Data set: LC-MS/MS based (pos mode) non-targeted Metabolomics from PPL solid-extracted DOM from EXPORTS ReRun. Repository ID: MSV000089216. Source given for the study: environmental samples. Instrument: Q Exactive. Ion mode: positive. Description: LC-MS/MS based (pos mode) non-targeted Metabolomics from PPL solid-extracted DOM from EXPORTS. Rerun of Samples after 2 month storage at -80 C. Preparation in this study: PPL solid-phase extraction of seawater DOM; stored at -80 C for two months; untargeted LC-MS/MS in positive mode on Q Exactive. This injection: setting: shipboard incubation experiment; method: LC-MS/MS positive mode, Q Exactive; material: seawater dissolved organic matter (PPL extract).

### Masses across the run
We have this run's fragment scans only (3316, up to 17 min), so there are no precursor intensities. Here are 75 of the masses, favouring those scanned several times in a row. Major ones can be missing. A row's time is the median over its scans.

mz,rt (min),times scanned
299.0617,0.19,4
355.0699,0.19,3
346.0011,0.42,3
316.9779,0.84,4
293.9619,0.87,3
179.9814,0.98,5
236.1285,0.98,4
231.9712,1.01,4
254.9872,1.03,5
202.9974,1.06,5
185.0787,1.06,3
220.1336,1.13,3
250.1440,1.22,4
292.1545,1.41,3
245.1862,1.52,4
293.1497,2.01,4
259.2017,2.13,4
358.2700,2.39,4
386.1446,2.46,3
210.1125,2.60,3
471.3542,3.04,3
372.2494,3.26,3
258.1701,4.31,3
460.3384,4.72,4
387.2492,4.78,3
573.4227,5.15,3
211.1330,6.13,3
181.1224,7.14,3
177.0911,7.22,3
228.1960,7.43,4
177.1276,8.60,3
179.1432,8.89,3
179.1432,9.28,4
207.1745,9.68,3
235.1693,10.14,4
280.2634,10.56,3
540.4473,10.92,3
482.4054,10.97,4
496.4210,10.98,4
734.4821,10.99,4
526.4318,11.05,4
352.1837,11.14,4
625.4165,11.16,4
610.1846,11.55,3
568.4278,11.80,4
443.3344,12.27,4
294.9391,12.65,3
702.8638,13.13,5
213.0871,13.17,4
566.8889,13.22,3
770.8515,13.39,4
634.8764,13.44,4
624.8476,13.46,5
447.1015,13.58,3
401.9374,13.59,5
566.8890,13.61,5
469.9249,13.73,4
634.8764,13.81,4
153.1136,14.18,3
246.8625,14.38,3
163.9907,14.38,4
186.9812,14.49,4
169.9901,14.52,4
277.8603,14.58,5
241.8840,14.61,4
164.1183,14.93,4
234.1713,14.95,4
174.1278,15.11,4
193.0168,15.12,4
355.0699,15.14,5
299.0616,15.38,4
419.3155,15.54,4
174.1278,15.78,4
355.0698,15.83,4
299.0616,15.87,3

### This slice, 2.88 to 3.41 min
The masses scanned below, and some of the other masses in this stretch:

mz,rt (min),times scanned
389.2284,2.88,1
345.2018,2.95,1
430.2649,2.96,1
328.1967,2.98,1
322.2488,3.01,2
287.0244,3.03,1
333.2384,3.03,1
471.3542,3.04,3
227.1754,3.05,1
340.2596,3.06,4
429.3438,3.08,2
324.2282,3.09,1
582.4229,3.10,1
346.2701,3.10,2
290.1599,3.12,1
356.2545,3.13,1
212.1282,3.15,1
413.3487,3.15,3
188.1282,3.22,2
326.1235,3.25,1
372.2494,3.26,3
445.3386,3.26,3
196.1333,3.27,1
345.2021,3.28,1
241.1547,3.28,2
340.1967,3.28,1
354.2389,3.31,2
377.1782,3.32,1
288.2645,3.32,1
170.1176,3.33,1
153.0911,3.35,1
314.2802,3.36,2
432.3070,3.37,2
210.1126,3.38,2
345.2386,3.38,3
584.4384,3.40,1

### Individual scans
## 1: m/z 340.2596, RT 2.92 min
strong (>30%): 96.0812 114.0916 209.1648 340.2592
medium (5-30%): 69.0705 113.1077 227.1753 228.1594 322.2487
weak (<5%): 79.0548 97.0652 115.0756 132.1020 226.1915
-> [M+H]+ of C18H33N3O3, probably O=C1CCCCCNC(=O)CCCCCNC(=O)CCCCCN1.
Chance of each structure: O=C1CCCCCNC(=O)CCCCCNC(=O)CCCCCN1 as [M+H]+ (70%) | 6-[6-(6-aminohexanoylamino)hexanoylamino]hexanoic acid, NCCCCCC(=O)NCCCCCC(=O)NCCCCCC(=O)O as [M+H-H2O]+ (5%) | not listed (25%)
Peak assignments: m/z 340.2592 C18H34N3O3+ precursor | m/z 228.1594 C12H22NO3+ loss of C6H12N2 | m/z 227.1753 C12H23N2O2+ loss of C6H11NO | m/z 226.1915 C12H24N3O+ loss of C6H10O2 | m/z 209.1648 C12H21N2O+ loss of C6H13NO2 | m/z 132.1020 C6H14NO2+ | m/z 114.0916 C6H12NO+ | m/z 113.1077 C6H13N2+ | m/z 96.0812 C6H10N+ | m/z 79.0548 C6H7+ | m/z 69.0705 C5H9+

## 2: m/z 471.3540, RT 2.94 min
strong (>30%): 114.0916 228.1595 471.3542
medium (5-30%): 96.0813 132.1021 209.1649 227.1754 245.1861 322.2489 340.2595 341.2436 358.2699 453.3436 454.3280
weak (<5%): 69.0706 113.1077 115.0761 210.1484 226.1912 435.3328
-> [M+H]+ of C24H46N4O5, probably NCCCCCC(=O)NCCCCCC(=O)NCCCCCC(=O)NCCCCCC(=O)O. Class: Fatty Acyls.
Chance of each structure for C24H46N4O5 [M+H]+: NCCCCCC(=O)NCCCCCC(=O)NCCCCCC(=O)NCCCCCC(=O)O (77%) | not listed (23%)
Peak assignments: m/z 471.3542 C24H47N4O5+ precursor | m/z 454.3280 C24H44N3O5+ loss of NH3 | m/z 453.3436 C24H45N4O4+ loss of H2O | m/z 341.2436 C18H33N2O4+ from *CCCCCC(=O)NCCCCCC(=O)NCCCCCC(=O)O | m/z 340.2595 C18H34N3O3+ from *C(=O)CCCCCNC(=O)CCCCCNC(=O)CCCCCN | m/z 322.2489 C18H32N3O2+ loss of C6H15NO3 | m/z 245.1861 C12H25N2O3+ from *NCCCCCC(=O)NCCCCCC(=O)O | m/z 228.1595 C12H22NO3+ from *CCCCCC(=O)NCCCCCC(=O)O | m/z 227.1754 C12H23N2O2+ from *C(=O)CCCCCNC(=O)CCCCCN | m/z 226.1912 C12H24N3O+ | m/z 209.1649 C12H21N2O+ | m/z 132.1021 C6H14NO2+ from *NCCCCCC(=O)O | m/z 114.0916 C6H12NO+ from *C(=O)CCCCCN | m/z 113.1077 C6H13N2+ | m/z 96.0813 C6H10N+ | m/z 69.0706 C5H9+

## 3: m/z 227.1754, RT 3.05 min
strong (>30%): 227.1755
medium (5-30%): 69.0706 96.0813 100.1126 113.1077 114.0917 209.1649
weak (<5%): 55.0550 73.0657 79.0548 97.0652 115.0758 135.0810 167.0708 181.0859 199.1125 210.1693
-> The ion is C12H23N2O2+.
Peak assignments: m/z 227.1755 C12H23N2O2+ precursor | m/z 209.1649 C12H21N2O+ loss of H2O | m/z 114.0917 C6H12NO+ loss of C6H11NO | m/z 113.1077 C6H13N2+ loss of C6H10O2 | m/z 100.1126 C6H14N+ loss of C6H9NO2 | m/z 97.0652 C6H9O+ loss of C6H14N2O | m/z 96.0813 C6H10N+ loss of C6H13NO2 | m/z 79.0548 C6H7+ loss of C6H16N2O2 | m/z 69.0706 C5H9+ loss of C7H14N2O2

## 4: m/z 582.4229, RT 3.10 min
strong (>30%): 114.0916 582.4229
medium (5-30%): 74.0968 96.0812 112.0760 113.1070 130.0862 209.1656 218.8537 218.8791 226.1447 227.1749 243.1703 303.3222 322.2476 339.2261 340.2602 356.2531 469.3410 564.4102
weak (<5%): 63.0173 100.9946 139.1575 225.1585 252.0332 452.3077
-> Tentative composition C30H56N5O6+.
Peak assignments: m/z 582.4229 C30H56N5O6+ precursor | m/z 340.2602 C18H34N3O3+ | m/z 243.1703 C12H23N2O3+ | m/z 226.1447 C12H20NO3+ | m/z 209.1656 C12H21N2O+ | m/z 130.0862 C6H12NO2+ | m/z 114.0916 C6H12NO+ | m/z 113.1070 C6H13N2+ | m/z 112.0760 C6H10NO+ | m/z 96.0812 C6H10N+ | m/z 74.0968 C4H12N+

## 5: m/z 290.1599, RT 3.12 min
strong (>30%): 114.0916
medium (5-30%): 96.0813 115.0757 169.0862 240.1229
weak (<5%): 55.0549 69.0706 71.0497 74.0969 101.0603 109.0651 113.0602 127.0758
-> C13H24NO6+; most likely C13H23NO6 as [M+H]+. No structure assigned.
Peak assignments: m/z 240.1229 C12H18NO4+ | m/z 169.0862 C9H13O3+ loss of C4H11NO3 | m/z 115.0757 C6H11O2+ loss of C7H13NO4 | m/z 114.0916 C6H12NO+ loss of C7H12O5 | m/z 96.0813 C6H10N+ loss of C7H14O6

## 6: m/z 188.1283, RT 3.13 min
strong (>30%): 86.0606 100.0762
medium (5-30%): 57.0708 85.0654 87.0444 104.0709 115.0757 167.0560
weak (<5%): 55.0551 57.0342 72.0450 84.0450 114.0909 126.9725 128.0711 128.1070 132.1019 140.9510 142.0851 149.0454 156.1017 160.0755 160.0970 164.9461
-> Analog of Val-C5:0 (CCCCC(=O)NC(C(=O)O)C(C)C); mass difference -14.0157, -CH2. That gives C9H17NO3 ([M+H]+). The formula is firmer than the structure.
Peak assignments: m/z 156.1017 C8H14NO2+ loss of CH4O | m/z 132.1019 C6H14NO2+ loss of C3H4O | m/z 128.1070 C7H14NO+ loss of C2H4O2 | m/z 115.0757 C6H11O2+ loss of C3H7NO | m/z 114.0909 C6H12NO+ loss of C3H6O2 | m/z 104.0709 C4H10NO2+ loss of C5H8O | m/z 100.0762 C5H10NO+ loss of C4H8O2 | m/z 87.0444 C4H7O2+ loss of C5H11NO | m/z 86.0606 C4H8NO+ loss of C5H10O2 | m/z 85.0654 C5H9O+ loss of C4H9NO2 | m/z 72.0450 C3H6NO+ loss of C6H12O2

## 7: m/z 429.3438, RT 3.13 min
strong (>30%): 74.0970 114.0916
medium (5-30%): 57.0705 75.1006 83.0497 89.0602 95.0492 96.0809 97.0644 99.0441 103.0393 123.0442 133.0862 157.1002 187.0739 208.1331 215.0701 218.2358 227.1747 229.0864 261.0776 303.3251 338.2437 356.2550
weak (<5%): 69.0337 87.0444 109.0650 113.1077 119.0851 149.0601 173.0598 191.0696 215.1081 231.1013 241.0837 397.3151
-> Low-mass fragments fit 133.0862 C6H13O3+, 123.0442 C7H7O2+, 114.0916 C6H12NO+, 103.0393 C4H7O3+, 99.0441 C5H7O2+, 96.0809 C6H10N+, 95.0492 C6H7O+, 89.0602 C4H9O2+, 83.0497 C5H7O+, 74.0970 C4H12N+, 57.0705 C4H9+. Tentative formulas, best first: C22H45N4O4+, score 0.13. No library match.

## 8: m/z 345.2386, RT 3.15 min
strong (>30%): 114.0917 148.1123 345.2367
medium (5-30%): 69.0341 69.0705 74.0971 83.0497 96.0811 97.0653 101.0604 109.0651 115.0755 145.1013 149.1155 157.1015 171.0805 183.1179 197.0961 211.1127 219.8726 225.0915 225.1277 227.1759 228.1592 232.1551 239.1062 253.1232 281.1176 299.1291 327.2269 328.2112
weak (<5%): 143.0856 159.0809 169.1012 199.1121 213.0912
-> C17H33N2O5+; most likely C17H32N2O5 as [M+H]+. No structure assigned. Class: Fatty Acyls.
Peak assignments: m/z 345.2367 C17H33N2O5+ precursor | m/z 232.1551 C11H22NO4+ loss of C6H11NO | m/z 228.1592 C12H22NO3+ loss of C5H11NO2 | m/z 227.1759 C12H23N2O2+ loss of C5H10O3 | m/z 199.1121 C14H15O+ | m/z 183.1179 C14H15+ | m/z 171.0805 C12H11O+ | m/z 169.1012 C13H13+ | m/z 159.0809 C11H11O+ | m/z 157.1015 C12H13+ | m/z 148.1123 C10H14N+ | m/z 145.1013 C11H13+ | m/z 143.0856 C11H11+ | m/z 115.0755 C6H11O2+ | m/z 114.0917 C6H12NO+ | m/z 109.0651 C7H9O+ | m/z 101.0604 C5H9O2+ | m/z 97.0653 C6H9O+ | m/z 96.0811 C6H10N+ | m/z 83.0497 C5H7O+ | m/z 74.0971 C4H12N+ | m/z 69.0705 C5H9+ | m/z 69.0341 C4H5O+

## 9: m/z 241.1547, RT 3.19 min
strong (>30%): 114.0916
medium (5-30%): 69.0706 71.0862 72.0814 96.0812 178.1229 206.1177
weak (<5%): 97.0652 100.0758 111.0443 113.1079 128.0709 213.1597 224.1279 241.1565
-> The ion is C12H21N2O3+.
Peak assignments: m/z 241.1565 C12H21N2O3+ precursor | m/z 224.1279 C12H18NO3+ loss of NH3 | m/z 206.1177 C12H16NO2+ loss of H2O + NH3 | m/z 178.1229 C11H16NO+ loss of CH5NO2 | m/z 114.0916 C6H12NO+ loss of C6H9NO2 | m/z 97.0652 C6H9O+ loss of C6H12N2O2 | m/z 96.0812 C6H10N+ loss of C6H11NO3 | m/z 72.0814 C4H10N+ loss of C8H11NO3 | m/z 71.0862 C5H11+ loss of C7H10N2O3 | m/z 69.0706 C5H9+ loss of C7H12N2O3

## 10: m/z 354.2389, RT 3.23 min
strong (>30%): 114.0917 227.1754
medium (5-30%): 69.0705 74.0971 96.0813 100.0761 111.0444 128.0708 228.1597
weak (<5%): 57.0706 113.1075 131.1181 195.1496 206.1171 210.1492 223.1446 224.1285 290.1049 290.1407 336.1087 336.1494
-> C18H32N3O4+; most likely C18H31N3O4 as [M+H]+. No structure assigned.
Chance of each structure for C18H31N3O4 [M+H]+: O=C1CCCCCNC(=O)CCCCC(=O)NC(=O)CCCCCN1 (in silico) (17%) | not listed (83%)
Peak assignments: m/z 228.1597 C12H22NO3+ loss of C6H10N2O | m/z 227.1754 C12H23N2O2+ loss of C6H9NO2 | m/z 223.1446 C12H19N2O2+ loss of C6H13NO2 | m/z 128.0708 C6H10NO2+ | m/z 114.0917 C6H12NO+ | m/z 111.0444 C6H7O2+ | m/z 100.0761 C5H10NO+ | m/z 96.0813 C6H10N+ | m/z 74.0971 C4H12N+ | m/z 69.0705 C5H9+

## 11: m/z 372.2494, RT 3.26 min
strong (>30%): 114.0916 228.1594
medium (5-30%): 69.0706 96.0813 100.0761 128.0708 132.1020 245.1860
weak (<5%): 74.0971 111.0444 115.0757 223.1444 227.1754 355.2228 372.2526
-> Tentative composition C18H34N3O5+.
Peak assignments: m/z 372.2526 C18H34N3O5+ precursor | m/z 355.2228 C18H31N2O5+ loss of NH3 | m/z 245.1860 C12H25N2O3+ loss of C6H9NO2 | m/z 228.1594 C12H22NO3+ loss of C6H12N2O2 | m/z 132.1020 C6H14NO2+ | m/z 128.0708 C6H10NO2+ | m/z 114.0916 C6H12NO+ | m/z 100.0761 C5H10NO+ | m/z 96.0813 C6H10N+ | m/z 69.0706 C5H9+

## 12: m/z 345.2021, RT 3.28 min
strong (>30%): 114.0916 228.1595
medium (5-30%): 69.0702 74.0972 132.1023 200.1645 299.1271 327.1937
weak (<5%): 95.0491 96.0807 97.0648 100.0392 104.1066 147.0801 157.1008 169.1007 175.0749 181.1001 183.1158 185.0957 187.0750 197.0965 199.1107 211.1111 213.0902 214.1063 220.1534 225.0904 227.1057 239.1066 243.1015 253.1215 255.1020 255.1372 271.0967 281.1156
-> C16H29N2O6+; most likely C16H28N2O6 as [M+H]+. No structure assigned.
Chance of each structure for C16H28N2O6 [M+H]+: O=C(O)CCCCCNC(=O)CCCCCNC(=O)CCC(=O)O (in silico) (14%) | O=C(O)CCCCCNC(=O)CCC(=O)NCCCCCC(=O)O (13%) | not listed (73%)
Peak assignments: m/z 228.1595 C12H22NO3+ loss of C4H7NO3 | m/z 200.1645 C11H22NO2+ loss of C5H7NO4 | m/z 132.1023 C6H14NO2+ | m/z 114.0916 C6H12NO+ | m/z 100.0392 C4H6NO2+ | m/z 74.0972 C4H12N+ | m/z 69.0702 C5H9+

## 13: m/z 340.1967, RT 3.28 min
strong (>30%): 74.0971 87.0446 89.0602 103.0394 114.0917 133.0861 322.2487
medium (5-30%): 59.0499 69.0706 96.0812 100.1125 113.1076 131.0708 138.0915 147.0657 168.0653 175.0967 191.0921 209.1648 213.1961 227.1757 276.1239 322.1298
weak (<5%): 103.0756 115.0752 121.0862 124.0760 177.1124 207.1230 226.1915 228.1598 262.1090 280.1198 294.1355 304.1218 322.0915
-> Tentative formulas, best first: C14H30NO8+, score 0.62. Under C14H30NO8+: assigned ions: 207.1230 C9H19O5+, 191.0921 C8H15O5+, 175.0967 C8H15O4+, 168.0653 C8H10NO3+, 147.0657 C6H11O4+, 133.0861 C6H13O3+, 131.0708 C6H11O3+, 121.0862 C5H13O3+, 103.0756 C5H11O2+, 103.0394 C4H7O3+, 89.0602 C4H9O2+, 87.0446 C4H7O2+, 69.0706 C5H9+, 59.0499 C3H7O+. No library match.

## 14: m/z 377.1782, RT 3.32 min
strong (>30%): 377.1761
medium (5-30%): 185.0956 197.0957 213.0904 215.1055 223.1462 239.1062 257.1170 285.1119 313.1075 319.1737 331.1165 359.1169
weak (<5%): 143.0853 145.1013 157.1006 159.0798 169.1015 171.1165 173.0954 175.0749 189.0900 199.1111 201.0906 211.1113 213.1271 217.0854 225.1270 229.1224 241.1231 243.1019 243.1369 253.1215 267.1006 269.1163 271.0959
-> Low-mass fragments fit 169.1015 C13H13+, 145.1013 C11H13+. No confident formula. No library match.

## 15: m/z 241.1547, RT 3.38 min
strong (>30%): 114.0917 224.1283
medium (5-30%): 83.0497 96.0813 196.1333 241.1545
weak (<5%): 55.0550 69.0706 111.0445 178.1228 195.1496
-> The ion is C12H21N2O3+.
Chance of each structure for C12H20N2O3 [M+H]+: O=C1CCCCC(=O)NC(=O)CCCCCN1 (in silico) (13%) | not listed (87%)
Peak assignments: m/z 241.1545 C12H21N2O3+ precursor | m/z 224.1283 C12H18NO3+ loss of NH3 | m/z 196.1333 C11H18NO2+ loss of CH3NO | m/z 114.0917 C6H12NO+ loss of C6H9NO2 | m/z 111.0445 C6H7O2+ loss of C6H14N2O | m/z 96.0813 C6H10N+ loss of C6H11NO3 | m/z 83.0497 C5H7O+ loss of C7H14N2O2

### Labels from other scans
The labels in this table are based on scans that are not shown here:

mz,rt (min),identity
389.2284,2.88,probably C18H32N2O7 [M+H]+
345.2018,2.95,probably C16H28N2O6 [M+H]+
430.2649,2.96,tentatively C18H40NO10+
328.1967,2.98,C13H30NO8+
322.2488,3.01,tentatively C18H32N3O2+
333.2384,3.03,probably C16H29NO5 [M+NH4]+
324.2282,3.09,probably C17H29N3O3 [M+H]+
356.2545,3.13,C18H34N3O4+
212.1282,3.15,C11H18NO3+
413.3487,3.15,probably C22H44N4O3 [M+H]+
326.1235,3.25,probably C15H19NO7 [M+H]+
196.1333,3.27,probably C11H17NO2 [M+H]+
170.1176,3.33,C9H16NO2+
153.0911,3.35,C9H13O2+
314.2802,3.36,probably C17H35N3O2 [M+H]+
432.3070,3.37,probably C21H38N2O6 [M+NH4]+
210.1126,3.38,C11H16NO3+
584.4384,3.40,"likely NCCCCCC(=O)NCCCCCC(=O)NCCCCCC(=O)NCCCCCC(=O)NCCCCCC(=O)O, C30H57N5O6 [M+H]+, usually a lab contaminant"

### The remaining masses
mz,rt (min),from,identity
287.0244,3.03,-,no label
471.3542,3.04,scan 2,"likely NCCCCCC(=O)NCCCCCC(=O)NCCCCCC(=O)NCCCCCC(=O)O, C24H46N4O5 [M+H]+, usually a lab contaminant"
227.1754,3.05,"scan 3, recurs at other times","C12H23N2O2+ (perhaps background, or a peak's tail)"
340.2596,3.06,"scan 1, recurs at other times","likely O=C1CCCCCNC(=O)CCCCCNC(=O)CCCCCN1, C18H33N3O3 [M+H]+, usually a lab contaminant (perhaps background, or a peak's tail)"
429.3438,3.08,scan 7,no label
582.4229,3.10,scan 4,tentatively C30H56N5O6+
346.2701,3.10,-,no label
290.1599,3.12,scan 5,probably C13H23NO6 [M+H]+
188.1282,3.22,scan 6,probably C9H17NO3 [M+H]+
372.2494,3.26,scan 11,tentatively C18H34N3O5+
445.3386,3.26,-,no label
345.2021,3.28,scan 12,probably C16H28N2O6 [M+H]+
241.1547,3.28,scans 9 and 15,C12H21N2O3+
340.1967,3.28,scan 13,no label
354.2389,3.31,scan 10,probably C18H31N3O4 [M+H]+
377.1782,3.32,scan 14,no label
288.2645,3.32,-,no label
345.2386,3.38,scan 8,probably C17H32N2O5 [M+H]+